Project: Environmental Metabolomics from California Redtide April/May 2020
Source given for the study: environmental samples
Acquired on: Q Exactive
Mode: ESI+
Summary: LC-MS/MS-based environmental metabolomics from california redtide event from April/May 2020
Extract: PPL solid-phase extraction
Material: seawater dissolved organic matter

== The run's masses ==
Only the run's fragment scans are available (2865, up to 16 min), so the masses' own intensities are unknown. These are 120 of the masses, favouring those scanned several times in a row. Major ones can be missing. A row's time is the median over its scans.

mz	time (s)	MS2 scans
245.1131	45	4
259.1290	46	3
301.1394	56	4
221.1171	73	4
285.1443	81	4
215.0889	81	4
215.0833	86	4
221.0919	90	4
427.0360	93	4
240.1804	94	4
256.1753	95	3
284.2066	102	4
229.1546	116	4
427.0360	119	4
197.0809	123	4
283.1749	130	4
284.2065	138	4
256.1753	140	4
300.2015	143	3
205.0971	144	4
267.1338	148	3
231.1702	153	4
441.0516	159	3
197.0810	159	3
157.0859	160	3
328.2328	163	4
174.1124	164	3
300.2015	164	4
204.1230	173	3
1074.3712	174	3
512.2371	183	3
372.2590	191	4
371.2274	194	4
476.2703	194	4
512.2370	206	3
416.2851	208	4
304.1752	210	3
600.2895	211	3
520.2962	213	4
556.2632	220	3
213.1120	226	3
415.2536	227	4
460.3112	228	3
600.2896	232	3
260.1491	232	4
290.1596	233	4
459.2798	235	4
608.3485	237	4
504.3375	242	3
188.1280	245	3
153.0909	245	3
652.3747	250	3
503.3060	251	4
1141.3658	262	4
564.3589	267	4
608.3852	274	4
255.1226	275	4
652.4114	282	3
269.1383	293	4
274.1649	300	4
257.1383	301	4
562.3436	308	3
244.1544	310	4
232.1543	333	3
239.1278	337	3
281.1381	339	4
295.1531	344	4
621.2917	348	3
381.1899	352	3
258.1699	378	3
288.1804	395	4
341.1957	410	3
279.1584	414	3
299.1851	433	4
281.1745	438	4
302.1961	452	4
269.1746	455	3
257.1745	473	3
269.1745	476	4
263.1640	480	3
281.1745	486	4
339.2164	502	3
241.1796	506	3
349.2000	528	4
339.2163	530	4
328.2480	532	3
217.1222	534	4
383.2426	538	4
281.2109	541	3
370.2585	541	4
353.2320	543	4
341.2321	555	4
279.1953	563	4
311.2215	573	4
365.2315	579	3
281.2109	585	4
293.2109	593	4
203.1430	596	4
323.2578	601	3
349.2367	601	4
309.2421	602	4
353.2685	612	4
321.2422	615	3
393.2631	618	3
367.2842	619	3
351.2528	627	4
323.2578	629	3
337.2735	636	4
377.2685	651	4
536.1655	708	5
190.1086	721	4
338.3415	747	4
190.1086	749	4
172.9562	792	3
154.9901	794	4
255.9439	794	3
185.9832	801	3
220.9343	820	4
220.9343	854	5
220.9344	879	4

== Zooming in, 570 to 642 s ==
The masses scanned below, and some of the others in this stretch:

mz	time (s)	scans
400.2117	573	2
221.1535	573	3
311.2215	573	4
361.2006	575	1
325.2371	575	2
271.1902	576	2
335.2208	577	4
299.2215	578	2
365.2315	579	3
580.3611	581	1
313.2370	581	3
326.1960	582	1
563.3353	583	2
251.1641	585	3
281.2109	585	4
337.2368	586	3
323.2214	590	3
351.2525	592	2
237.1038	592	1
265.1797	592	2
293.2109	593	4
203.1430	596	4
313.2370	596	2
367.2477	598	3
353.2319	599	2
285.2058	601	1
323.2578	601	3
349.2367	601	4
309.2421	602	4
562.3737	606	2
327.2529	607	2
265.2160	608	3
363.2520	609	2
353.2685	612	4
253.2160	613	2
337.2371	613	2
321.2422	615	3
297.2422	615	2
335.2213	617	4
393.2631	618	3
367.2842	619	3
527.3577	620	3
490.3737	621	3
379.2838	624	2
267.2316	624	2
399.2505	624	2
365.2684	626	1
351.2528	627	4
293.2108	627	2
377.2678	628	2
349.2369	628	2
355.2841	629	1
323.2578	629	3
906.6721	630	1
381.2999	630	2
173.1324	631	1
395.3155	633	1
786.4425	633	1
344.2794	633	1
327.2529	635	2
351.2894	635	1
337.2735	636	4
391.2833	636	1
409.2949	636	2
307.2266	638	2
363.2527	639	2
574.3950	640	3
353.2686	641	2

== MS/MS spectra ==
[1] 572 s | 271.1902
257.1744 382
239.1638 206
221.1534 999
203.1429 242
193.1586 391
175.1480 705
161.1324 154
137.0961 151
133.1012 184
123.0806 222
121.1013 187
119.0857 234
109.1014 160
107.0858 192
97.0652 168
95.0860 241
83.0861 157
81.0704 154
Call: Tentatively the lipid FA 14:2;O2 methyl ester (C15H26O4, [M+H]+).
Peaks: 81.0704 C6H9+; 83.0861 C6H11+; 95.0860 C7H11+; 97.0652 C6H9O+; 107.0858 C8H11+; 109.1014 C8H13+; 119.0857 C9H11+; 161.1324 C12H17+; 175.1480 C13H19+; 193.1586 C13H21O+; 203.1429 C14H19O+; 221.1534 C14H21O2+

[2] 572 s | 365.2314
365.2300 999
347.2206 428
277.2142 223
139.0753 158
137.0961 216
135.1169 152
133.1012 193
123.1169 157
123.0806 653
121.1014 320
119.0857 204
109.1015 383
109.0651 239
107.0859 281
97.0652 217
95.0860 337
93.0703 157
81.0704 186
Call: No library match. No formula scored well. Small ions: 119.0857 C9H11+, 109.1015 C8H13+, 109.0651 C7H9O+, 107.0859 C8H11+, 97.0652 C6H9O+, 95.0860 C7H11+, 93.0703 C7H9+, 81.0704 C6H9+.

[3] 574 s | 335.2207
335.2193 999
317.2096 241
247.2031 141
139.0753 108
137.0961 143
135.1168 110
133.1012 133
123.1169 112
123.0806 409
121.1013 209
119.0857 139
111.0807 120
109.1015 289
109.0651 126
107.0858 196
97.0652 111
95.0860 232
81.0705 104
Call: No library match. No formula scored well. Small ions: 119.0857 C9H11+, 111.0807 C7H11O+, 109.1015 C8H13+, 109.0651 C7H9O+, 107.0858 C8H11+, 97.0652 C6H9O+, 95.0860 C7H11+, 81.0705 C6H9+.

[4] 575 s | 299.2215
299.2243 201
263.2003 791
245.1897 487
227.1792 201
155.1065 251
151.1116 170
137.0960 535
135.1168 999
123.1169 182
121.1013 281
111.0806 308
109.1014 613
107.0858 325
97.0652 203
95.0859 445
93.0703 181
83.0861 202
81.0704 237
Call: Ion formula C17H31O4+; adduct and structure open.
Peaks: 81.0704 C6H9+; 83.0861 C6H11+; 93.0703 C7H9+; 95.0859 C7H11+; 97.0652 C6H9O+; 107.0858 C8H11+; 109.1014 C8H13+; 111.0806 C7H11O+; 151.1116 C10H15O+; 155.1065 C9H15O2+; 227.1792 C17H23+; 299.2243 C17H31O4+ precursor

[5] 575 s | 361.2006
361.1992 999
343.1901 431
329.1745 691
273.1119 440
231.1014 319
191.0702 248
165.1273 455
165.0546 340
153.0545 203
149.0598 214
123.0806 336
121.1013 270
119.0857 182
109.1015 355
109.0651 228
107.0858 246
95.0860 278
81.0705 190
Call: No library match. No formula scored well. Mass differences fit H2O to 343.1901, CH4O to 329.1745. Small ions: 119.0857 C9H11+, 109.1015 C8H13+, 109.0651 C7H9O+, 107.0858 C8H11+, 95.0860 C7H11+, 81.0705 C6H9+.

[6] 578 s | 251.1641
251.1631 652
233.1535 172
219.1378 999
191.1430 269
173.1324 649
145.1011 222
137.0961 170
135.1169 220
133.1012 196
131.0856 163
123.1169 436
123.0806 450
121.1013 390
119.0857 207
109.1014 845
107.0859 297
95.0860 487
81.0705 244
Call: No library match. No formula scored well. Mass differences fit H2O to 233.1535, CH4O to 219.1378, C2H4O2 to 191.1430. Small ions: 131.0856 C10H11+, 119.0857 C9H11+, 109.1014 C8H13+, 107.0859 C8H11+, 95.0860 C7H11+, 81.0705 C6H9+.

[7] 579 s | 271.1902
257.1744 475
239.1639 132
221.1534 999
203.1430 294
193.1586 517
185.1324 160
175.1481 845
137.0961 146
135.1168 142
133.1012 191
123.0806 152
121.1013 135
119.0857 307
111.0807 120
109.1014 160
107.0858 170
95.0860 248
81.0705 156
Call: Tentatively the lipid FA 14:2;O2 methyl ester (C15H26O4, [M+H]+).
Peaks: 81.0705 C6H9+; 95.0860 C7H11+; 107.0858 C8H11+; 109.1014 C8H13+; 111.0807 C7H11O+; 119.0857 C9H11+; 175.1481 C13H19+; 185.1324 C14H17+; 193.1586 C13H21O+; 203.1430 C14H19O+; 221.1534 C14H21O2+

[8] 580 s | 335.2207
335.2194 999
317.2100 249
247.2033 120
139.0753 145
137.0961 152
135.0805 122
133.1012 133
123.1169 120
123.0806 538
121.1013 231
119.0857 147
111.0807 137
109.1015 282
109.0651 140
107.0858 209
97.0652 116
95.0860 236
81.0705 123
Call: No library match. No formula scored well. Small ions: 119.0857 C9H11+, 111.0807 C7H11O+, 109.1015 C8H13+, 109.0651 C7H9O+, 107.0858 C8H11+, 97.0652 C6H9O+, 95.0860 C7H11+, 81.0705 C6H9+.

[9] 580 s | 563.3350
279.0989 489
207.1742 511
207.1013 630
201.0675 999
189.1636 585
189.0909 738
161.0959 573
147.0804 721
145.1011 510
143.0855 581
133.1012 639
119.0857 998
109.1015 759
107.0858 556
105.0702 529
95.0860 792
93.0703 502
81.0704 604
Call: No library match. No formula scored well. Small ions: 143.0855 C11H11+, 119.0857 C9H11+, 109.1015 C8H13+, 107.0858 C8H11+, 105.0702 C8H9+, 95.0860 C7H11+, 93.0703 C7H9+, 81.0704 C6H9+.

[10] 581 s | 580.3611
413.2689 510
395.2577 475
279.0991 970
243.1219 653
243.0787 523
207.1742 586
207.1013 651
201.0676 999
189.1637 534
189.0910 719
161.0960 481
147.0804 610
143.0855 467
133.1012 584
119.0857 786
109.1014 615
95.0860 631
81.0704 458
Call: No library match. No formula scored well. Small ions: 143.0855 C11H11+, 119.0857 C9H11+, 109.1014 C8H13+, 95.0860 C7H11+, 81.0704 C6H9+.

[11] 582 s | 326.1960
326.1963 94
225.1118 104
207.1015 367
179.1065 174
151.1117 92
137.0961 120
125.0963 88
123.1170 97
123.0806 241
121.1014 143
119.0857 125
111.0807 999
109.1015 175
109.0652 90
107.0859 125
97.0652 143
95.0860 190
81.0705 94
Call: Ion C17H28NO5+, likely [M+NH4]+ of C17H24O5; structure open.
Peaks: 81.0705 C6H9+; 95.0860 C7H11+; 97.0652 C6H9O+; 107.0859 C8H11+; 109.0652 C7H9O+; 109.1015 C8H13+; 111.0807 C7H11O+; 119.0857 C9H11+; 125.0963 C8H13O+; 151.1117 C10H15O+; 179.1065 C11H15O2+; 207.1015 C12H15O3+; 326.1963 C17H28NO5+ precursor

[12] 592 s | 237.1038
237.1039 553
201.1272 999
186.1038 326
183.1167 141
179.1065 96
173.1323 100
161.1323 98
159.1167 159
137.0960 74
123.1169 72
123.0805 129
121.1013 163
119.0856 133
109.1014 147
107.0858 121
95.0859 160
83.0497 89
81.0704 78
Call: Tentative composition C14H18ClO+.
Peaks: 81.0704 C6H9+; 83.0497 C5H7O+; 95.0859 C7H11+; 107.0858 C8H11+; 109.1014 C8H13+; 119.0856 C9H11+; 159.1167 C12H15+; 161.1323 C12H17+; 173.1323 C13H17+; 183.1167 C14H15+; 201.1272 C14H17O+; 237.1039 C14H18ClO+ precursor

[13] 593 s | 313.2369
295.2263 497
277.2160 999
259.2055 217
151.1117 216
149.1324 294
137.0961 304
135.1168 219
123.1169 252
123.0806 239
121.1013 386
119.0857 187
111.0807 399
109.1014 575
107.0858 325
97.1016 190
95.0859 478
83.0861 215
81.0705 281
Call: Ion C18H33O4+, likely [M+H]+ of C18H32O4; structure open.
Peaks: 81.0705 C6H9+; 83.0861 C6H11+; 95.0859 C7H11+; 97.1016 C7H13+; 107.0858 C8H11+; 109.1014 C8H13+; 111.0807 C7H11O+; 119.0857 C9H11+; 149.1324 C11H17+; 151.1117 C10H15O+; 259.2055 C18H27O+

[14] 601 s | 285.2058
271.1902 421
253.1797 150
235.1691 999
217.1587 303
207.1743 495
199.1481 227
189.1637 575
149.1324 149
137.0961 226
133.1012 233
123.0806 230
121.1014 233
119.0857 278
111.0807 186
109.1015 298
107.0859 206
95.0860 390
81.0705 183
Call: Ion C16H29O4+, likely [M+H]+ of C16H28O4; structure open.
Peaks: 81.0705 C6H9+; 95.0860 C7H11+; 107.0859 C8H11+; 109.1015 C8H13+; 111.0807 C7H11O+; 119.0857 C9H11+; 149.1324 C11H17+; 189.1637 C14H21+; 199.1481 C15H19+; 207.1743 C14H23O+; 217.1587 C15H21O+; 235.1691 C15H23O2+; 253.1797 C15H25O3+

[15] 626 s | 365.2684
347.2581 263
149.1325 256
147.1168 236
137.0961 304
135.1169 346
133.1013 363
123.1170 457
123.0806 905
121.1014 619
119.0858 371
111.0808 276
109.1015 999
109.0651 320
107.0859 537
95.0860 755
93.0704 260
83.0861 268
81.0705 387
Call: Ion formula C22H37O4+; adduct and structure open.
Peaks: 81.0705 C6H9+; 83.0861 C6H11+; 93.0704 C7H9+; 95.0860 C7H11+; 107.0859 C8H11+; 109.0651 C7H9O+; 109.1015 C8H13+; 111.0808 C7H11O+; 119.0858 C9H11+; 149.1325 C11H17+; 347.2581 C22H35O3+

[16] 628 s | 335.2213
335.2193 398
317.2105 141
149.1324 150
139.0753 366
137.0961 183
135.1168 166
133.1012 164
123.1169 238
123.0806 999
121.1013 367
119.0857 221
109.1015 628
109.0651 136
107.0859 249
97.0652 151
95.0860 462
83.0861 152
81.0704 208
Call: Ion formula C20H31O4+; adduct and structure open.
Peaks: 81.0704 C6H9+; 83.0861 C6H11+; 95.0860 C7H11+; 97.0652 C6H9O+; 107.0859 C8H11+; 109.0651 C7H9O+; 109.1015 C8H13+; 119.0857 C9H11+; 139.0753 C8H11O2+; 149.1324 C11H17+; 335.2193 C20H31O4+ precursor

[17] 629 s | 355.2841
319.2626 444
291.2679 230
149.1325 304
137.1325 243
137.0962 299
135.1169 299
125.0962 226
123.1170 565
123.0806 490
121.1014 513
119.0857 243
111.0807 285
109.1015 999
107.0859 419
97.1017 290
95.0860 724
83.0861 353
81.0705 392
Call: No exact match. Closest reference: FA 20:2 ([M+H]+ 309.2788), shifted by +46.0055 (+CH2O2). Formula C21H38O4, [M+H]+. The formula is firmer than the structure.
Peaks: 81.0705 C6H9+; 83.0861 C6H11+; 95.0860 C7H11+; 97.1017 C7H13+; 107.0859 C8H11+; 109.1015 C8H13+; 111.0807 C7H11O+; 119.0857 C9H11+; 137.1325 C10H17+; 149.1325 C11H17+

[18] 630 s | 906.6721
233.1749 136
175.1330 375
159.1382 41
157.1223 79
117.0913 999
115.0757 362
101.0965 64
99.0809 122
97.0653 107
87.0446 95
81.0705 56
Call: [M+NH4]+ of C45H92O16, probably CC(O)COC(C)COC(C)COC(C)COC(C)COC(C)COC(C)COC(C)COC(C)COC(C)COC(C)COC(C)COC(C)COC(C)COC(C)CO. Class: Organooxygen compounds.
Ranked candidates for C45H92O16 [M+NH4]+: CC(O)COC(C)COC(C)COC(C)COC(C)COC(C)COC(C)COC(C)COC(C)COC(C)COC(C)COC(C)COC(C)COC(C)COC(C)CO: 76%; none of these: 24%
Peaks: 81.0705 C6H9+; 87.0446 C4H7O2+; 97.0653 C6H9O+; 99.0809 C6H11O+; 101.0965 C6H13O+; 115.0757 C6H11O2+; 117.0913 C6H13O2+; 157.1223 C9H17O2+; 159.1382 C9H19O2+; 175.1330 C9H19O3+; 233.1749 C12H25O4+

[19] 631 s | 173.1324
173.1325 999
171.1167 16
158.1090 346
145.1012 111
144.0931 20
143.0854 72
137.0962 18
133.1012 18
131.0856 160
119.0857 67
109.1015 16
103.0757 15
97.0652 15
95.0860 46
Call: Ion formula C13H17+; adduct and structure open.
Peaks: 95.0860 C7H11+; 109.1015 C8H13+; 119.0857 C9H11+; 131.0856 C10H11+; 143.0854 C11H11+; 145.1012 C11H13+; 158.1090 C12H14+•; 173.1325 C13H17+ precursor

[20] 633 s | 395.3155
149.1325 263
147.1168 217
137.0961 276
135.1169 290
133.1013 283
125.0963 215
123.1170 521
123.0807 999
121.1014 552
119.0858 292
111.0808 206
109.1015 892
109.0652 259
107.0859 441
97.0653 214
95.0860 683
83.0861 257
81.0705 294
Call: Ion formula C24H43O4+; adduct and structure open.
Peaks: 81.0705 C6H9+; 83.0861 C6H11+; 95.0860 C7H11+; 97.0653 C6H9O+; 107.0859 C8H11+; 109.0652 C7H9O+; 109.1015 C8H13+; 111.0808 C7H11O+; 119.0858 C9H11+; 125.0963 C8H13O+; 149.1325 C11H17+

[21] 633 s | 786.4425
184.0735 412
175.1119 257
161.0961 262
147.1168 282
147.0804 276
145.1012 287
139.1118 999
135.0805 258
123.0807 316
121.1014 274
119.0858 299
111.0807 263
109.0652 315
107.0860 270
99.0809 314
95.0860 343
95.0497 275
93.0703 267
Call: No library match. No formula scored well. Small ions: 145.1012 C11H13+, 139.1118 C9H15O+, 119.0858 C9H11+, 111.0807 C7H11O+, 109.0652 C7H9O+, 107.0860 C8H11+, 99.0809 C6H11O+, 95.0860 C7H11+, 95.0497 C6H7O+, 93.0703 C7H9+.

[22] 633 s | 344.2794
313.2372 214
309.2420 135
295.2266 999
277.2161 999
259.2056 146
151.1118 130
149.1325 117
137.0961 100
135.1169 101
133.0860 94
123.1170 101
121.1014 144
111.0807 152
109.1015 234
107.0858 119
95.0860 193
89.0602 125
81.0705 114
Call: Ion C19H38NO4+, likely [M+NH4]+ of C19H34O4; structure open.
Peaks: 81.0705 C6H9+; 95.0860 C7H11+; 107.0858 C8H11+; 109.1015 C8H13+; 111.0807 C7H11O+; 149.1325 C11H17+; 151.1118 C10H15O+; 259.2056 C18H27O+; 277.2161 C18H29O2+

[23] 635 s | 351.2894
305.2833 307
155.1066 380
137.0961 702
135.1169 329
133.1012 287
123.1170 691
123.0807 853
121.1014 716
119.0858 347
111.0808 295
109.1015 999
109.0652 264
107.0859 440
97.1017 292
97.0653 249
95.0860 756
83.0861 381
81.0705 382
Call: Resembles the [M+H]+ spectrum of FA 18:2;O (m/z 297.2424); the precursor differs by +C4H6. Likely C22H38O3, observed as [M+H]+. The scaffold is a hypothesis.
Peaks: 81.0705 C6H9+; 83.0861 C6H11+; 95.0860 C7H11+; 97.0653 C6H9O+; 97.1017 C7H13+; 107.0859 C8H11+; 109.0652 C7H9O+; 109.1015 C8H13+; 111.0808 C7H11O+; 119.0858 C9H11+

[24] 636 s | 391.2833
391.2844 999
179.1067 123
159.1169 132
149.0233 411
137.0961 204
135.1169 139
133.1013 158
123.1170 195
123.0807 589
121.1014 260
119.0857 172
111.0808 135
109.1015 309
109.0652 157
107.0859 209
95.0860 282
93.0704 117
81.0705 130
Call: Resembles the [M+H]+ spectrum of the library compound (CC1=C(CCC(C)CC(=O)O)C2(C)CCCC(C)(C)C2C(=O)C1, m/z 321.2424); the precursor differs by +C4H6O. That gives C24H38O4 ([M+H]+). Treat the relationship as a lead only.
Peaks: 81.0705 C6H9+; 93.0704 C7H9+; 95.0860 C7H11+; 107.0859 C8H11+; 109.0652 C7H9O+; 109.1015 C8H13+; 119.0857 C9H11+; 159.1169 C12H15+; 179.1067 C11H15O2+; 391.2844 C24H39O4+ precursor

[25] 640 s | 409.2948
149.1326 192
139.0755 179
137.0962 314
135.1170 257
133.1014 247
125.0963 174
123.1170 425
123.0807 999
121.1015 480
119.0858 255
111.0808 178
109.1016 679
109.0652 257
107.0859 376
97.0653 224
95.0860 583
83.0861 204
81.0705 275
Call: Ion formula C24H41O5+; adduct and structure open.
Peaks: 81.0705 C6H9+; 83.0861 C6H11+; 95.0860 C7H11+; 97.0653 C6H9O+; 107.0859 C8H11+; 109.0652 C7H9O+; 109.1016 C8H13+; 111.0808 C7H11O+; 119.0858 C9H11+; 125.0963 C8H13O+; 139.0755 C8H11O2+; 149.1326 C11H17+

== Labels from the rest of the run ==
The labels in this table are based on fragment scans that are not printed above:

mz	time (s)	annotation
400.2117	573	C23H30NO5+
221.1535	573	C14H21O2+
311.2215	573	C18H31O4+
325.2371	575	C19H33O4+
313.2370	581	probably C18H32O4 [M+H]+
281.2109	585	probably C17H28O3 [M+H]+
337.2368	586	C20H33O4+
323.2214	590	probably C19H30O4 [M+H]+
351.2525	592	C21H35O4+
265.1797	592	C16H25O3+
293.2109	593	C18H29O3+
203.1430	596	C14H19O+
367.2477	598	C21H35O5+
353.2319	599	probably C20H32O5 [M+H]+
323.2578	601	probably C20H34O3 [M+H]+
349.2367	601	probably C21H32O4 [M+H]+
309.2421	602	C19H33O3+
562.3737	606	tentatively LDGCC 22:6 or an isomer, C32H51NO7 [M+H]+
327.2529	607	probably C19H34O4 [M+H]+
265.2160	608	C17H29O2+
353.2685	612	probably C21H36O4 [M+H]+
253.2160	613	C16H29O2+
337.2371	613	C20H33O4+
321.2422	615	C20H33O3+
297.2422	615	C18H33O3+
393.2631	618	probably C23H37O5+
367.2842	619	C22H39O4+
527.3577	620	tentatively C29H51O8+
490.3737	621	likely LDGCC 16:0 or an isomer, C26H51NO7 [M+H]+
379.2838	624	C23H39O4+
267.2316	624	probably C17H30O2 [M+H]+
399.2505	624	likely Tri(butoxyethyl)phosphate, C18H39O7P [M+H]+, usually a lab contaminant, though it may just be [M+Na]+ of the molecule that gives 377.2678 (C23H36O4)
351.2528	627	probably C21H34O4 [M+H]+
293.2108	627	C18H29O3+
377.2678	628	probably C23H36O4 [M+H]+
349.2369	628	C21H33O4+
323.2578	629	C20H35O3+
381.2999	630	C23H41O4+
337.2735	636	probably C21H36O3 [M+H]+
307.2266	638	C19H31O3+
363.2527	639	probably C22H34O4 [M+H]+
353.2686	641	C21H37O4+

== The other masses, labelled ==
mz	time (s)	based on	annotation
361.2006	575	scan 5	unlabelled
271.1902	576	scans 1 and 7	tentatively FA 14:2;O2 methyl ester, C15H26O4 [M+H]+
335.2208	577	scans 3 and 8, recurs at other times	unlabelled (perhaps background, or a peak's tail)
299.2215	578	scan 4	C17H31O4+
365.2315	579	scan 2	unlabelled
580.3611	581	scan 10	unlabelled
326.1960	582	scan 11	probably C17H24O5 [M+NH4]+
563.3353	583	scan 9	unlabelled
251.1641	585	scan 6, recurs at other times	unlabelled (perhaps background, or a peak's tail)
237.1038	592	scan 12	tentatively C14H18ClO+
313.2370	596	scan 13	probably C18H32O4 [M+H]+
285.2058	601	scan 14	probably C16H28O4 [M+H]+
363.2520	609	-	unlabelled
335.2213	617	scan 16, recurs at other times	C20H31O4+ (perhaps background, or a peak's tail)
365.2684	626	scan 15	C22H37O4+
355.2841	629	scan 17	probably C21H38O4 [M+H]+
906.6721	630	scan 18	likely CC(O)COC(C)COC(C)COC(C)COC(C)COC(C)COC(C)COC(C)COC(C)COC(C)COC(C)COC(C)COC(C)COC(C)COC(C)CO, C45H92O16 [M+NH4]+, usually a lab contaminant
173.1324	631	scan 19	C13H17+
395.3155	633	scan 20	C24H43O4+
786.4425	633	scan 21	unlabelled
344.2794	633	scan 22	probably C19H34O4 [M+NH4]+
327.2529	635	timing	probably [M+H]+ of the molecule that gives 344.2794 (C19H34O4)
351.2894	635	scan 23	probably C22H38O3 [M+H]+
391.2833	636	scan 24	probably C24H38O4 [M+H]+
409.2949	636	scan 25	C24H41O5+
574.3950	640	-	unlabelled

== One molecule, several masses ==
- At 633 s, 2 masses probably come from one molecule, C19H34O4: 344.2794 [M+NH4]+ and 327.2529 [M+H]+.